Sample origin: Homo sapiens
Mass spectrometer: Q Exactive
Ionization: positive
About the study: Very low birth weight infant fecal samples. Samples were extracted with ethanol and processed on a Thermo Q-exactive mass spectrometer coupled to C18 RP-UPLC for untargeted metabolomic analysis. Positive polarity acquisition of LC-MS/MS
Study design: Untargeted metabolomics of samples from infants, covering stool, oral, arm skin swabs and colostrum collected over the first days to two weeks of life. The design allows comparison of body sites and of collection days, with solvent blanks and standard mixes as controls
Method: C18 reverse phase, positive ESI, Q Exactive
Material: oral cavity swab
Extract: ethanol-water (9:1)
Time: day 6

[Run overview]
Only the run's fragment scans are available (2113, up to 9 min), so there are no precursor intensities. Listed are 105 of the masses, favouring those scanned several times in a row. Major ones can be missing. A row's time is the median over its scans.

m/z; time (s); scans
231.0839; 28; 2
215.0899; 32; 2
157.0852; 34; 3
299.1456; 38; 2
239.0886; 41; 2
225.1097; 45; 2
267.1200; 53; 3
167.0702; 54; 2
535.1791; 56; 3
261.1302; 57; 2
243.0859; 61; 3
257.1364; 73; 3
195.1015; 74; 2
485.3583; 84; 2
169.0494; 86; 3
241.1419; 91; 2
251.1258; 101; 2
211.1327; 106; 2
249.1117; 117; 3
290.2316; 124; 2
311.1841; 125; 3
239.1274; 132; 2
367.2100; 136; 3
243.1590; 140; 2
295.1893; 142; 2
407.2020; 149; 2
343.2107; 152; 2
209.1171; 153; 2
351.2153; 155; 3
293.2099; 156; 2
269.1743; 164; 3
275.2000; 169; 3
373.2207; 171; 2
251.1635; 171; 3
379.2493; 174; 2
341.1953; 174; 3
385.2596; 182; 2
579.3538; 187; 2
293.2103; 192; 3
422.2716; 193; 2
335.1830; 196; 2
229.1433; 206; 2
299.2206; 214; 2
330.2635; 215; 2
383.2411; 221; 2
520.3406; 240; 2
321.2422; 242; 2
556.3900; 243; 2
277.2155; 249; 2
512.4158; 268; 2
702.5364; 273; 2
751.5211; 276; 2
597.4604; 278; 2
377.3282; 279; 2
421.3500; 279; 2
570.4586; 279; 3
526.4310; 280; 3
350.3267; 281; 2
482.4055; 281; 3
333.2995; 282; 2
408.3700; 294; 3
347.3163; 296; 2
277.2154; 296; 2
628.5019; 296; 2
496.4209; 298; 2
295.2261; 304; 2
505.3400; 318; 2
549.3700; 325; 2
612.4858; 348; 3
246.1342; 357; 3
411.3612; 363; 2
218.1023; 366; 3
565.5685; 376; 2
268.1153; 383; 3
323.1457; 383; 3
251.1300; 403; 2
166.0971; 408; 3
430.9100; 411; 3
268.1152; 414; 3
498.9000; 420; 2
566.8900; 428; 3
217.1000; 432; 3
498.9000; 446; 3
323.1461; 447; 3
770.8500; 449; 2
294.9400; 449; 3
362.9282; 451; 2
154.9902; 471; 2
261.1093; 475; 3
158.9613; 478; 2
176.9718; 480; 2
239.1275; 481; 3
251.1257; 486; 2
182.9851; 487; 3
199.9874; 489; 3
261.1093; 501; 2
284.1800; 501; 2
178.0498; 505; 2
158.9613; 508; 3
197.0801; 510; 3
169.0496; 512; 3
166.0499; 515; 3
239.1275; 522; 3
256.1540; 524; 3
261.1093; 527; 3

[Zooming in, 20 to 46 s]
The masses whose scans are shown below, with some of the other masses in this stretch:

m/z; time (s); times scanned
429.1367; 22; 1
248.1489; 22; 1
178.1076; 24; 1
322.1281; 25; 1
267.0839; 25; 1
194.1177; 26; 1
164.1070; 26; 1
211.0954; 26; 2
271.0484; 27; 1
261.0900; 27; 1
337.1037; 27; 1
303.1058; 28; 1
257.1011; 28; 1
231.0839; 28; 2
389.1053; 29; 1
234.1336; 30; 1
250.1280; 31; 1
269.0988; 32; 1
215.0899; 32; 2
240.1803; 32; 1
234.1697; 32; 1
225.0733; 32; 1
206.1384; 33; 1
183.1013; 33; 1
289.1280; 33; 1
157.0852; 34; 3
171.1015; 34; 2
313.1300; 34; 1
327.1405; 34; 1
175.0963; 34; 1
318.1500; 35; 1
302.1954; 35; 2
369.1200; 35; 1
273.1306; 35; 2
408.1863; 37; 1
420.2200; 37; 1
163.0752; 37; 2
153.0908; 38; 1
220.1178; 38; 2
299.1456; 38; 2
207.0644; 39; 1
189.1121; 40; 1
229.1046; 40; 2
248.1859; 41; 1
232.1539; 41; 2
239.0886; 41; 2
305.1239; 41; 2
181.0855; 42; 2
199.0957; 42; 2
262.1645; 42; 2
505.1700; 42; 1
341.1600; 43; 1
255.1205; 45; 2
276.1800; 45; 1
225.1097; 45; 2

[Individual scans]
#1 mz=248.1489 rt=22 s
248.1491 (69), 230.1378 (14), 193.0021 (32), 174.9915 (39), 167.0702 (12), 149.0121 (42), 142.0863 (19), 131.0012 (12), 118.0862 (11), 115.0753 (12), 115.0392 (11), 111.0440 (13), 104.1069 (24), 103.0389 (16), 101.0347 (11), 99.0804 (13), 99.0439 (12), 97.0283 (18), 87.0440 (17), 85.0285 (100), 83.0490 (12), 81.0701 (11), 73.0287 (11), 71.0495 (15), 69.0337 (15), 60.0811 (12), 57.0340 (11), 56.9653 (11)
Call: Level 3: CAR 4:0;O | C11H21NO5 | [M+H]+.
Peaks:
57.0340: C3H5O+
60.0811: C3H10N+
69.0337: C4H5O+
71.0495: C4H7O+
73.0287: C3H5O2+
81.0701: C6H9+
83.0490: C5H7O+
85.0285: C4H5O2+
87.0440: C4H7O2+
97.0283: C5H5O2+
99.0439: C5H7O2+
99.0804: C6H11O+
103.0389: C4H7O3+
104.1069: C5H14NO+
111.0440: C6H7O2+
115.0392: C5H7O3+
115.0753: C6H11O2+
118.0862: C5H12NO2+
142.0863: C7H12NO2+
167.0702: C9H11O3+
230.1378: C11H20NO4+ (H2O lost)
248.1491: C11H22NO5+ (precursor)

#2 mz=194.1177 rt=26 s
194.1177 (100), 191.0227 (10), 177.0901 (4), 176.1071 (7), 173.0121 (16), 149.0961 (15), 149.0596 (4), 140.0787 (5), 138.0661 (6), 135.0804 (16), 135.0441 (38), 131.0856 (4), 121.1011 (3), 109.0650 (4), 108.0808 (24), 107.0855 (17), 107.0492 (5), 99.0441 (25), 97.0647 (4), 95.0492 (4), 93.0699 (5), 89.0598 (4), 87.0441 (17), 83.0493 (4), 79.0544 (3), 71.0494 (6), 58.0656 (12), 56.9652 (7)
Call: The ion is C11H16NO2+.
Peaks:
58.0656: C3H8N+
71.0494: C4H7O+
79.0544: C6H7+
83.0493: C5H7O+
87.0441: C4H7O2+
93.0699: C7H9+
95.0492: C6H7O+ (C5H9NO lost)
97.0647: C6H9O+ (C5H7NO lost)
99.0441: C5H7O2+ (C6H9N lost)
107.0492: C7H7O+ (C4H9NO lost)
107.0855: C8H11+ (C3H5NO2 lost)
108.0808: C7H10N+ (C4H6O2 lost)
109.0650: C7H9O+ (C4H7NO lost)
131.0856: C10H11+ (CH5NO2 lost)
135.0441: C8H7O2+ (C3H9N lost)
149.0596: C9H9O2+ (C2H7N lost)
176.1071: C11H14NO+ (H2O lost)
177.0901: C11H13O2+ (NH3 lost)
194.1177: C11H16NO2+ (precursor)

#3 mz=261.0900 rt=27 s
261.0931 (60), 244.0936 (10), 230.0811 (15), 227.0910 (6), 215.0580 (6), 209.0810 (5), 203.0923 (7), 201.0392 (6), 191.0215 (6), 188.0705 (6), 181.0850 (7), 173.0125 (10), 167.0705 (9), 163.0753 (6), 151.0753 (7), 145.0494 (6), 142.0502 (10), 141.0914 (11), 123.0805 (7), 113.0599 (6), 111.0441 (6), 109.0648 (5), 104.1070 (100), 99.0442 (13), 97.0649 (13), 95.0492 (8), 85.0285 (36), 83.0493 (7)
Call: Low-mass fragments fit 142.0502 C6H8NO3+, 104.1070 C5H14NO+, 85.0285 C4H5O2+. Ranked ion formulas (unconfirmed): C10H17N2O4S+ 0.22.

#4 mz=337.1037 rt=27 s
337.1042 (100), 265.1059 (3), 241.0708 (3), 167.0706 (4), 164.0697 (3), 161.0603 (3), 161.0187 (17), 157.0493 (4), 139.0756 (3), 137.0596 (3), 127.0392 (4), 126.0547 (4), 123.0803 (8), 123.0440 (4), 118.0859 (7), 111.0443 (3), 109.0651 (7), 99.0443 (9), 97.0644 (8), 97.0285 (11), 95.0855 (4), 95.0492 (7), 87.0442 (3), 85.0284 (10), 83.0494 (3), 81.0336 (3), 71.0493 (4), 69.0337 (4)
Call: Ion formula probably C18H18NaO5+. A better scan would help confirm this.
Peaks:
69.0337: C4H5O+
71.0493: C4H7O+
81.0336: C5H5O+
83.0494: C5H7O+
85.0284: C4H5O2+
87.0442: C4H7O2+
95.0492: C6H7O+
95.0855: C7H11+
97.0285: C5H5O2+
97.0644: C6H9O+
99.0443: C5H7O2+
109.0651: C7H9O+
111.0443: C6H7O2+
123.0440: C7H7O2+
127.0392: C6H7O3+
137.0596: C8H9O2+
139.0756: C8H11O2+
157.0493: C7H9O4+
161.0603: C10H9O2+
167.0706: C9H11O3+
337.1042: C18H18NaO5+ (precursor)

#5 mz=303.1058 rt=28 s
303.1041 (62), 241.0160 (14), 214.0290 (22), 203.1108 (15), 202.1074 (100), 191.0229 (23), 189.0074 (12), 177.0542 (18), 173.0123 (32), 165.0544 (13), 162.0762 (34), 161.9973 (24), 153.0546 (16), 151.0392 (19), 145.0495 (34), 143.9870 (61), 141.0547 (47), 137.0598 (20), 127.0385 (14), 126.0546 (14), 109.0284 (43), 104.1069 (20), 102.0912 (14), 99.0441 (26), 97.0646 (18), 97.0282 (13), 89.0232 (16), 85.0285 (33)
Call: Ion formula probably C13H19O8+. This spectrum alone may not be enough to confirm it.

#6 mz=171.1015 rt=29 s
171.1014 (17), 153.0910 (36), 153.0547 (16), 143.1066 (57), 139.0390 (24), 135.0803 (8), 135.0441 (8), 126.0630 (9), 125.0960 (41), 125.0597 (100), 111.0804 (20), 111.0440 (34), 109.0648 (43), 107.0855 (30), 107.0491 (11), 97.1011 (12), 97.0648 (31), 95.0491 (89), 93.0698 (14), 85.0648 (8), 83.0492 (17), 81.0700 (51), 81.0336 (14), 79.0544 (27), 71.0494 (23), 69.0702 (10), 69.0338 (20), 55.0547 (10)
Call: The ion is C9H15O3+.
Peaks:
55.0547: C4H7+
69.0338: C4H5O+
69.0702: C5H9+
71.0494: C4H7O+
79.0544: C6H7+ (C3H8O3 lost)
81.0336: C5H5O+ (C4H10O2 lost)
81.0700: C6H9+ (C3H6O3 lost)
83.0492: C5H7O+ (C4H8O2 lost)
85.0648: C5H9O+ (C4H6O2 lost)
93.0698: C7H9+ (C2H6O3 lost)
95.0491: C6H7O+ (C3H8O2 lost)
97.0648: C6H9O+ (C3H6O2 lost)
97.1011: C7H13+ (C2H2O3 lost)
107.0491: C7H7O+
107.0855: C8H11+ (CH2O2 + H2O lost)
109.0648: C7H9O+ (C2H6O2 lost)
111.0440: C6H7O2+ (C3H8O lost)
111.0804: C7H11O+ (C2H4O2 lost)
125.0597: C7H9O2+ (C2H6O lost)
143.1066: C8H15O2+ (CO lost)
153.0910: C9H13O2+ (H2O lost)
171.1014: C9H15O3+ (precursor)

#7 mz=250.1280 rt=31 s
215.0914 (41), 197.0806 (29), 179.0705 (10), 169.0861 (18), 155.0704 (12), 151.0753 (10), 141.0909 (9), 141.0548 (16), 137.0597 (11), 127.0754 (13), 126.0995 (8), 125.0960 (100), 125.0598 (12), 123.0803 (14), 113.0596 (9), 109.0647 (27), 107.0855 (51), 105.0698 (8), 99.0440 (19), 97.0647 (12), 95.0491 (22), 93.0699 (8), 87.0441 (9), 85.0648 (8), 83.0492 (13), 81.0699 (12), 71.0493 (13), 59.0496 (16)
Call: Ion formula probably C10H20NO6+.
Peaks:
59.0496: C3H7O+
71.0493: C4H7O+
81.0699: C6H9+
83.0492: C5H7O+
85.0648: C5H9O+
87.0441: C4H7O2+
93.0699: C7H9+
95.0491: C6H7O+
97.0647: C6H9O+
99.0440: C5H7O2+
105.0698: C8H9+
107.0855: C8H11+
109.0647: C7H9O+
113.0596: C6H9O2+
125.0598: C7H9O2+
127.0754: C7H11O2+
137.0597: C8H9O2+
141.0548: C7H9O3+
141.0909: C8H13O2+
151.0753: C9H11O2+
155.0704: C8H11O3+
169.0861: C9H13O3+
179.0705: C10H11O3+
197.0806: C10H13O4+ (2 H2O + NH3 lost)
215.0914: C10H15O5+ (H2O + NH3 lost)

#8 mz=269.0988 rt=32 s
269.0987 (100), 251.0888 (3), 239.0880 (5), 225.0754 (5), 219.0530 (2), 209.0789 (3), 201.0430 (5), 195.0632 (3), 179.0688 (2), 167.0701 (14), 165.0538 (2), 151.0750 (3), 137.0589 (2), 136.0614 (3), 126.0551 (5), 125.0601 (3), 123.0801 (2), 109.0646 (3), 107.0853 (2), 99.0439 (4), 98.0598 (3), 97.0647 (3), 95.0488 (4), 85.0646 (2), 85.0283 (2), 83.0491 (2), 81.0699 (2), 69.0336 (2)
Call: Mass differences fit H2O to 251.0888, CH2O to 239.0880, C2H4O2 to 209.0789. Low-mass fragments fit 107.0853 C8H11+, 85.0283 C4H5O2+, 81.0699 C6H9+.

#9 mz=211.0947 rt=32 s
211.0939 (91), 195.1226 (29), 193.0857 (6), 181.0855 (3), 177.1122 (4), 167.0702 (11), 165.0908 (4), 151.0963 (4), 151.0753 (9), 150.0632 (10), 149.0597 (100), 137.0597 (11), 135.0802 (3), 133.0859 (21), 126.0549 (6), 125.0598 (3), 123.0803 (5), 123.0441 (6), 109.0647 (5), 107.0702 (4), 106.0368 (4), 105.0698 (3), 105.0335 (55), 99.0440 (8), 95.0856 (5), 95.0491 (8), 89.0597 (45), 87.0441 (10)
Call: Ranked ion formulas (unconfirmed): C11H15O4+ 0.79. Top candidate: [M+H]+ of C11H14O4. Under C11H15O4+: assigned ions: 193.0857 C11H13O3+, 167.0702 C9H11O3+, 151.0753 C9H11O2+, 149.0597 C9H9O2+, 137.0597 C8H9O2+, 123.0441 C7H7O2+, 109.0647 C7H9O+, 107.0702 C4H11O3+, 105.0335 C7H5O+, 99.0440 C5H7O2+, 95.0856 C7H11+, 95.0491 C6H7O+, 89.0597 C4H9O2+, 87.0441 C4H7O2+.

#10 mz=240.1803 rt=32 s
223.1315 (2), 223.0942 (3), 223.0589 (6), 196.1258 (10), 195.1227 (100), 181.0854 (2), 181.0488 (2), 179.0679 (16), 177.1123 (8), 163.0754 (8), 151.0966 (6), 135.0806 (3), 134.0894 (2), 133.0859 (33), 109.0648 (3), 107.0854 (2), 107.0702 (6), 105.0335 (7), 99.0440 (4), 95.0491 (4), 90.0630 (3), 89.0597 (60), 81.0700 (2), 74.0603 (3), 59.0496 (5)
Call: Likely 3,6,9,12-Tetraoxatetradecan-1-ol, CCOCCOCCOCCOCCO (C10H22O5, [M+NH4]+). Class: Organooxygen compounds.
Candidates for C10H22O5 [M+NH4]+, with the chance of each:
3,6,9,12-Tetraoxatetradecan-1-ol, CCOCCOCCOCCOCCO (70%)
none of these (30%)
Peaks:
59.0496: C3H7O+
89.0597: C4H9O2+
95.0491: C6H7O+
99.0440: C5H7O2+
107.0702: C4H11O3+
151.0966: C6H15O4+ (C4H11NO lost)
177.1123: C8H17O4+
195.1227: C8H19O5+ (C2H7N lost)

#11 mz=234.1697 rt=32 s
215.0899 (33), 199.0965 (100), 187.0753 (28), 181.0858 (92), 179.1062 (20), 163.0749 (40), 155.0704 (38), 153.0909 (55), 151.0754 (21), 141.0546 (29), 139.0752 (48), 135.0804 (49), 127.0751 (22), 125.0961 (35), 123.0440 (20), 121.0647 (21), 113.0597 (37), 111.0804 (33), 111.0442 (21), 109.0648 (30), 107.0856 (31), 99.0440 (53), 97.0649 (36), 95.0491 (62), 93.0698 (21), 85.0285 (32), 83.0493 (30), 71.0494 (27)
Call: Likely formula C11H20O4 ([M+NH4]+, ion C11H24NO4+). A better scan would help confirm this.
Peaks:
71.0494: C4H7O+
83.0493: C5H7O+
85.0285: C4H5O2+
93.0698: C7H9+
95.0491: C6H7O+
97.0649: C6H9O+
99.0440: C5H7O2+
107.0856: C8H11+
109.0648: C7H9O+
111.0442: C6H7O2+
111.0804: C7H11O+
113.0597: C6H9O2+
121.0647: C8H9O+
123.0440: C7H7O2+
127.0751: C7H11O2+
139.0752: C8H11O2+
153.0909: C9H13O2+

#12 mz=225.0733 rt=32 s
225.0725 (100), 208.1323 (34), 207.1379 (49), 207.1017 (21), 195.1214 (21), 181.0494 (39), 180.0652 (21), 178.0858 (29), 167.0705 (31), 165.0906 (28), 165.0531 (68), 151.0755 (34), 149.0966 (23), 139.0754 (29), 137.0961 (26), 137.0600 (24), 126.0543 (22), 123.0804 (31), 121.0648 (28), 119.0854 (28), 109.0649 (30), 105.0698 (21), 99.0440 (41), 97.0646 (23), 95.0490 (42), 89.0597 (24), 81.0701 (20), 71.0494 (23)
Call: Ion formula probably C9H14NaO5+.
Candidates for C9H14O5 [M+Na]+, with the chance of each:
Diethyl 2-methyl-3-oxosuccinate, CCOC(=O)C(=O)C(C)C(=O)OCC (16%)
none of these (84%)
Peaks:
71.0494: C4H7O+
81.0701: C6H9+
89.0597: C4H9O2+
95.0490: C6H7O+
97.0646: C6H9O+
99.0440: C5H7O2+
105.0698: C8H9+
109.0649: C7H9O+
121.0648: C8H9O+
137.0600: C8H9O2+
139.0754: C8H11O2+ (CH3NaO3 lost)
151.0755: C9H11O2+
165.0531: C7H10NaO3+ (C2H4O2 lost)
167.0705: C9H11O3+
225.0725: C9H14NaO5+ (precursor)

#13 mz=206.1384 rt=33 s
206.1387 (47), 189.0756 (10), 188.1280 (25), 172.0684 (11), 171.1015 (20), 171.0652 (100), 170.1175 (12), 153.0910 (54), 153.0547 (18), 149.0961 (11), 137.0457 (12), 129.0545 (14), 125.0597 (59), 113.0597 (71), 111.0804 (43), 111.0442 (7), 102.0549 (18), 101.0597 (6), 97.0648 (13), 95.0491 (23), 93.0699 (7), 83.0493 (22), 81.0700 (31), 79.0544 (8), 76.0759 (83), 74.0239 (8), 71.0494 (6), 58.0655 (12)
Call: The ion is C9H20NO4+.
Peaks:
58.0655: C3H8N+
71.0494: C4H7O+
74.0239: C2H4NO2+
76.0759: C3H10NO+
79.0544: C6H7+
81.0700: C6H9+
83.0493: C5H7O+
93.0699: C7H9+
95.0491: C6H7O+
97.0648: C6H9O+
101.0597: C5H9O2+
102.0549: C4H8NO2+
111.0442: C6H7O2+
111.0804: C7H11O+
113.0597: C6H9O2+
125.0597: C7H9O2+
129.0545: C6H9O3+
153.0910: C9H13O2+ (2 H2O + NH3 lost)
170.1175: C9H16NO2+ (2 H2O lost)
171.1015: C9H15O3+ (H2O + NH3 lost)
188.1280: C9H18NO3+ (H2O lost)
206.1387: C9H20NO4+ (precursor)

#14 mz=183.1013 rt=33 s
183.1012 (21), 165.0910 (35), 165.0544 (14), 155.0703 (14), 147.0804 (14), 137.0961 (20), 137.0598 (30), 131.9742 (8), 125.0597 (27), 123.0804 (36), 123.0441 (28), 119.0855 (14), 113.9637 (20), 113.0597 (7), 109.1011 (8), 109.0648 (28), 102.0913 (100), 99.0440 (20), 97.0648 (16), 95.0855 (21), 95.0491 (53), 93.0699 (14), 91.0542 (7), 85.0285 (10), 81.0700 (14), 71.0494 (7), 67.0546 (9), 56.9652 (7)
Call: Likely formula C10H14O3 ([M+H]+, ion C10H15O3+).
Peaks:
67.0546: C5H7+
71.0494: C4H7O+
81.0700: C6H9+
85.0285: C4H5O2+ (C6H10O lost)
91.0542: C7H7+ (C3H8O3 lost)
93.0699: C7H9+ (C3H6O3 lost)
95.0491: C6H7O+ (C4H8O2 lost)
95.0855: C7H11+ (C3H4O3 lost)
97.0648: C6H9O+ (C4H6O2 lost)
99.0440: C5H7O2+ (C5H8O lost)
109.0648: C7H9O+ (C3H6O2 lost)
109.1011: C8H13+ (C2H2O3 lost)
113.0597: C6H9O2+ (C4H6O lost)
119.0855: C9H11+ (CH2O2 + H2O lost)
123.0441: C7H7O2+ (C3H8O lost)
125.0597: C7H9O2+ (C3H6O lost)
137.0598: C8H9O2+ (C2H6O lost)
137.0961: C9H13O+ (CH2O2 lost)
147.0804: C10H11O+ (2 H2O lost)
155.0703: C8H11O3+ (C2H4 lost)
165.0910: C10H13O2+ (H2O lost)
183.1012: C10H15O3+ (precursor)

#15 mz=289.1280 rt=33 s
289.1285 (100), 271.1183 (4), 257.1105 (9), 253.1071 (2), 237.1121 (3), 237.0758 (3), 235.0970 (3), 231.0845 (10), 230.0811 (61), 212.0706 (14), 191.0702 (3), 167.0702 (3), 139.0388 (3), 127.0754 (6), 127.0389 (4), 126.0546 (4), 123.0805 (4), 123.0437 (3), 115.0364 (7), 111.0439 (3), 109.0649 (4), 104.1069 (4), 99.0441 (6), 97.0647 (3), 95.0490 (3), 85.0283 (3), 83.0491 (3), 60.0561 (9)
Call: Low-mass fragments fit 104.1069 C5H14NO+. Ranked ion formulas (unconfirmed): C14H17N4O3+ 0.46.

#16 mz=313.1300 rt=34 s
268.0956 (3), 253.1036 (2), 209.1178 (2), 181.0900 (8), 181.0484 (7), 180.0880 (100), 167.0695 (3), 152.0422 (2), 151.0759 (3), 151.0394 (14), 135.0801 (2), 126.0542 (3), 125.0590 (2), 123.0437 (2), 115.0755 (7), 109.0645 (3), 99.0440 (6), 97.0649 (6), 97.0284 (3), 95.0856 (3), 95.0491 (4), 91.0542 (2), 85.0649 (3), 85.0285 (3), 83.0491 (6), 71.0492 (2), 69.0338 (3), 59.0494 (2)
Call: Ranked ion formulas (unconfirmed): C16H17N4O3+ 0.34.

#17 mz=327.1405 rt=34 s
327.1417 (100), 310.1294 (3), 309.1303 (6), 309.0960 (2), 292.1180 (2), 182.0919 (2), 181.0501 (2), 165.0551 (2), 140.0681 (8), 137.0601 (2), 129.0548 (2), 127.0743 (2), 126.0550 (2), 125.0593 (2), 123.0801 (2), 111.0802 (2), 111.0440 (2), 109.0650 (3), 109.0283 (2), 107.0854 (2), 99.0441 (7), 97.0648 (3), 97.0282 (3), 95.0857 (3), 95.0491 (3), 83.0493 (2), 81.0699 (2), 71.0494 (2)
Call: Mass differences fit H2O to 309.1303. Low-mass fragments fit 107.0854 C8H11+, 95.0857 C7H11+, 81.0699 C6H9+.

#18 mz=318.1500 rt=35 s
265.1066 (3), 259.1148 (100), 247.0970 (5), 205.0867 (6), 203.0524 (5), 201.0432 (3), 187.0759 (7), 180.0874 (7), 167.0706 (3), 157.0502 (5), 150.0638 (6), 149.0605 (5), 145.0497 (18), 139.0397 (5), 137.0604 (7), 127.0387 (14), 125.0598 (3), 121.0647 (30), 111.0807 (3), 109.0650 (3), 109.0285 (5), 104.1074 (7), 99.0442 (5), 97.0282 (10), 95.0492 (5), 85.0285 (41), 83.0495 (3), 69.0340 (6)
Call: Low-mass fragments fit 104.1074 C5H14NO+, 85.0285 C4H5O2+.

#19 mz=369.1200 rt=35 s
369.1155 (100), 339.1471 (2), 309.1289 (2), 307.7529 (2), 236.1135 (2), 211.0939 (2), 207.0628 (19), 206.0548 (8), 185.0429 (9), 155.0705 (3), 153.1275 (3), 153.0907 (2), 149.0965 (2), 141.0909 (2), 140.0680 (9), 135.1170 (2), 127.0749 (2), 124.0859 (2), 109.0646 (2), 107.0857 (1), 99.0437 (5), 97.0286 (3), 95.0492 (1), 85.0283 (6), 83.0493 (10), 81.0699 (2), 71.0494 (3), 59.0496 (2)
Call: Low-mass fragments fit 135.1170 C10H15+, 107.0857 C8H11+, 85.0283 C4H5O2+, 81.0699 C6H9+, 59.0496 C3H7O+.

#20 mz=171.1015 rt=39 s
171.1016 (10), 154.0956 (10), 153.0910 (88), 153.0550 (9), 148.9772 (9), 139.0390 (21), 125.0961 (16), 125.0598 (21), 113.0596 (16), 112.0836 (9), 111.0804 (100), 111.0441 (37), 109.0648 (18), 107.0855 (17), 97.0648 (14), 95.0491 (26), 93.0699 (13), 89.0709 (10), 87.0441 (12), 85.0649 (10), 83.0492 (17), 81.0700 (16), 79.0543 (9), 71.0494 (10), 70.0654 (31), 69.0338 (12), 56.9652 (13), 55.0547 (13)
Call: Mass differences fit H2O to 153.0910, C2H6O to 125.0598, C2H4O2 to 111.0804, CH2O2 + H2O to 107.0855. Low-mass fragments fit 107.0855 C8H11+, 93.0699 C7H9+, 87.0441 C4H7O2+, 81.0700 C6H9+, 79.0543 C6H7+, 55.0547 C4H7+.

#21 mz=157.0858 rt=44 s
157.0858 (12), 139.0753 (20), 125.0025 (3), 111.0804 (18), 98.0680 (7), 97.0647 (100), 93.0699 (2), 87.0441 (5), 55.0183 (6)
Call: The ion is C8H13O3+.
Peaks:
55.0183: C3H3O+
87.0441: C4H7O2+ (C4H6O lost)
97.0647: C6H9O+ (C2H4O2 lost)
111.0804: C7H11O+ (CH2O2 lost)
139.0753: C8H11O2+ (H2O lost)
157.0858: C8H13O3+ (precursor)

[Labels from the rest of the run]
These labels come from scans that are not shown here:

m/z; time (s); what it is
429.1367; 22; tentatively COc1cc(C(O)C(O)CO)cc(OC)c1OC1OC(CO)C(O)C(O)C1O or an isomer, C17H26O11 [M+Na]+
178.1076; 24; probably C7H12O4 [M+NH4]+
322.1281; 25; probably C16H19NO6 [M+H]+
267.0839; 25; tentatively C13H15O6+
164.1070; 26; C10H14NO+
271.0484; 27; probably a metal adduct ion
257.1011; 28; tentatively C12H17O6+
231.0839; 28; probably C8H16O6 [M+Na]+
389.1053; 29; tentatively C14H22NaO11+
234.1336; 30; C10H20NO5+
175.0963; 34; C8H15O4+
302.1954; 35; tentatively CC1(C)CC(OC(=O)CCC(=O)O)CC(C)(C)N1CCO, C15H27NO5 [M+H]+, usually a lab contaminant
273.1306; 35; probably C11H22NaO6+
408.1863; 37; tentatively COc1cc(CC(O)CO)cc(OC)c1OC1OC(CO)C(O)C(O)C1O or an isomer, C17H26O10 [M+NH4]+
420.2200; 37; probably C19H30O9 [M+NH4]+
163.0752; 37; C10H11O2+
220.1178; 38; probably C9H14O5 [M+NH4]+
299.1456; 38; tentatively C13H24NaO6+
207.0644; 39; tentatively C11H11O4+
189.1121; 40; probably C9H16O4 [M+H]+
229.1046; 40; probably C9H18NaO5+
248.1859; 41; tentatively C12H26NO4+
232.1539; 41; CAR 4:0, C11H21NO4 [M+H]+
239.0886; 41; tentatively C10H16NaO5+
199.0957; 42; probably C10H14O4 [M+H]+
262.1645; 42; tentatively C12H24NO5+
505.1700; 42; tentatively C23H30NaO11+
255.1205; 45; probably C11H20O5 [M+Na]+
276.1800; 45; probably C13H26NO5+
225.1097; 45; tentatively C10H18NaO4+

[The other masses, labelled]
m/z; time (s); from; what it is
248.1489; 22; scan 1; CAR 4:0;O, C11H21NO5 [M+H]+
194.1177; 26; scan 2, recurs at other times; C11H16NO2+ (perhaps background, or a peak's tail)
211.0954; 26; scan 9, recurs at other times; unknown (perhaps background, or a peak's tail)
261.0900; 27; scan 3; unknown
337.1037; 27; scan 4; tentatively C18H18NaO5+
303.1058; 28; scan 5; tentatively C13H19O8+
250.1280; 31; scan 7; tentatively C10H20NO6+
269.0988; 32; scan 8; unknown
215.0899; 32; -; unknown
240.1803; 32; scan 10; likely 3,6,9,12-Tetraoxatetradecan-1-ol, C10H22O5 [M+NH4]+, usually a lab contaminant
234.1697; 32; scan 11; probably C11H20O4 [M+NH4]+
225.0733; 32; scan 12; tentatively C9H14NaO5+
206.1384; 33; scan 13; C9H20NO4+
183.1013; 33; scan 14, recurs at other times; probably C10H14O3 [M+H]+ (perhaps background, or a peak's tail)
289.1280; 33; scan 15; unknown
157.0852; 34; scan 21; C8H13O3+
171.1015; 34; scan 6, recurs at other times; C9H15O3+ (perhaps background, or a peak's tail)
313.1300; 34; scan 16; unknown
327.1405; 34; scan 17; unknown
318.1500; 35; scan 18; unknown
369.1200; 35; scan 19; unknown
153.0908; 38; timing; probably [M+H-2H2O]+ of the molecule that gives 189.1121 (C9H16O4)
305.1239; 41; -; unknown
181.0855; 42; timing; probably [M+H-H2O]+ of the molecule that gives 199.0957 (C10H14O4)
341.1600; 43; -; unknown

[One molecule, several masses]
- At 40 s, 2 masses probably come from one molecule, C9H16O4: 189.1121 [M+H]+ and 153.0908 [M+H-2H2O]+.
- At 42 s, 2 masses probably come from one molecule, C10H14O4: 199.0957 [M+H]+ and 181.0855 [M+H-H2O]+.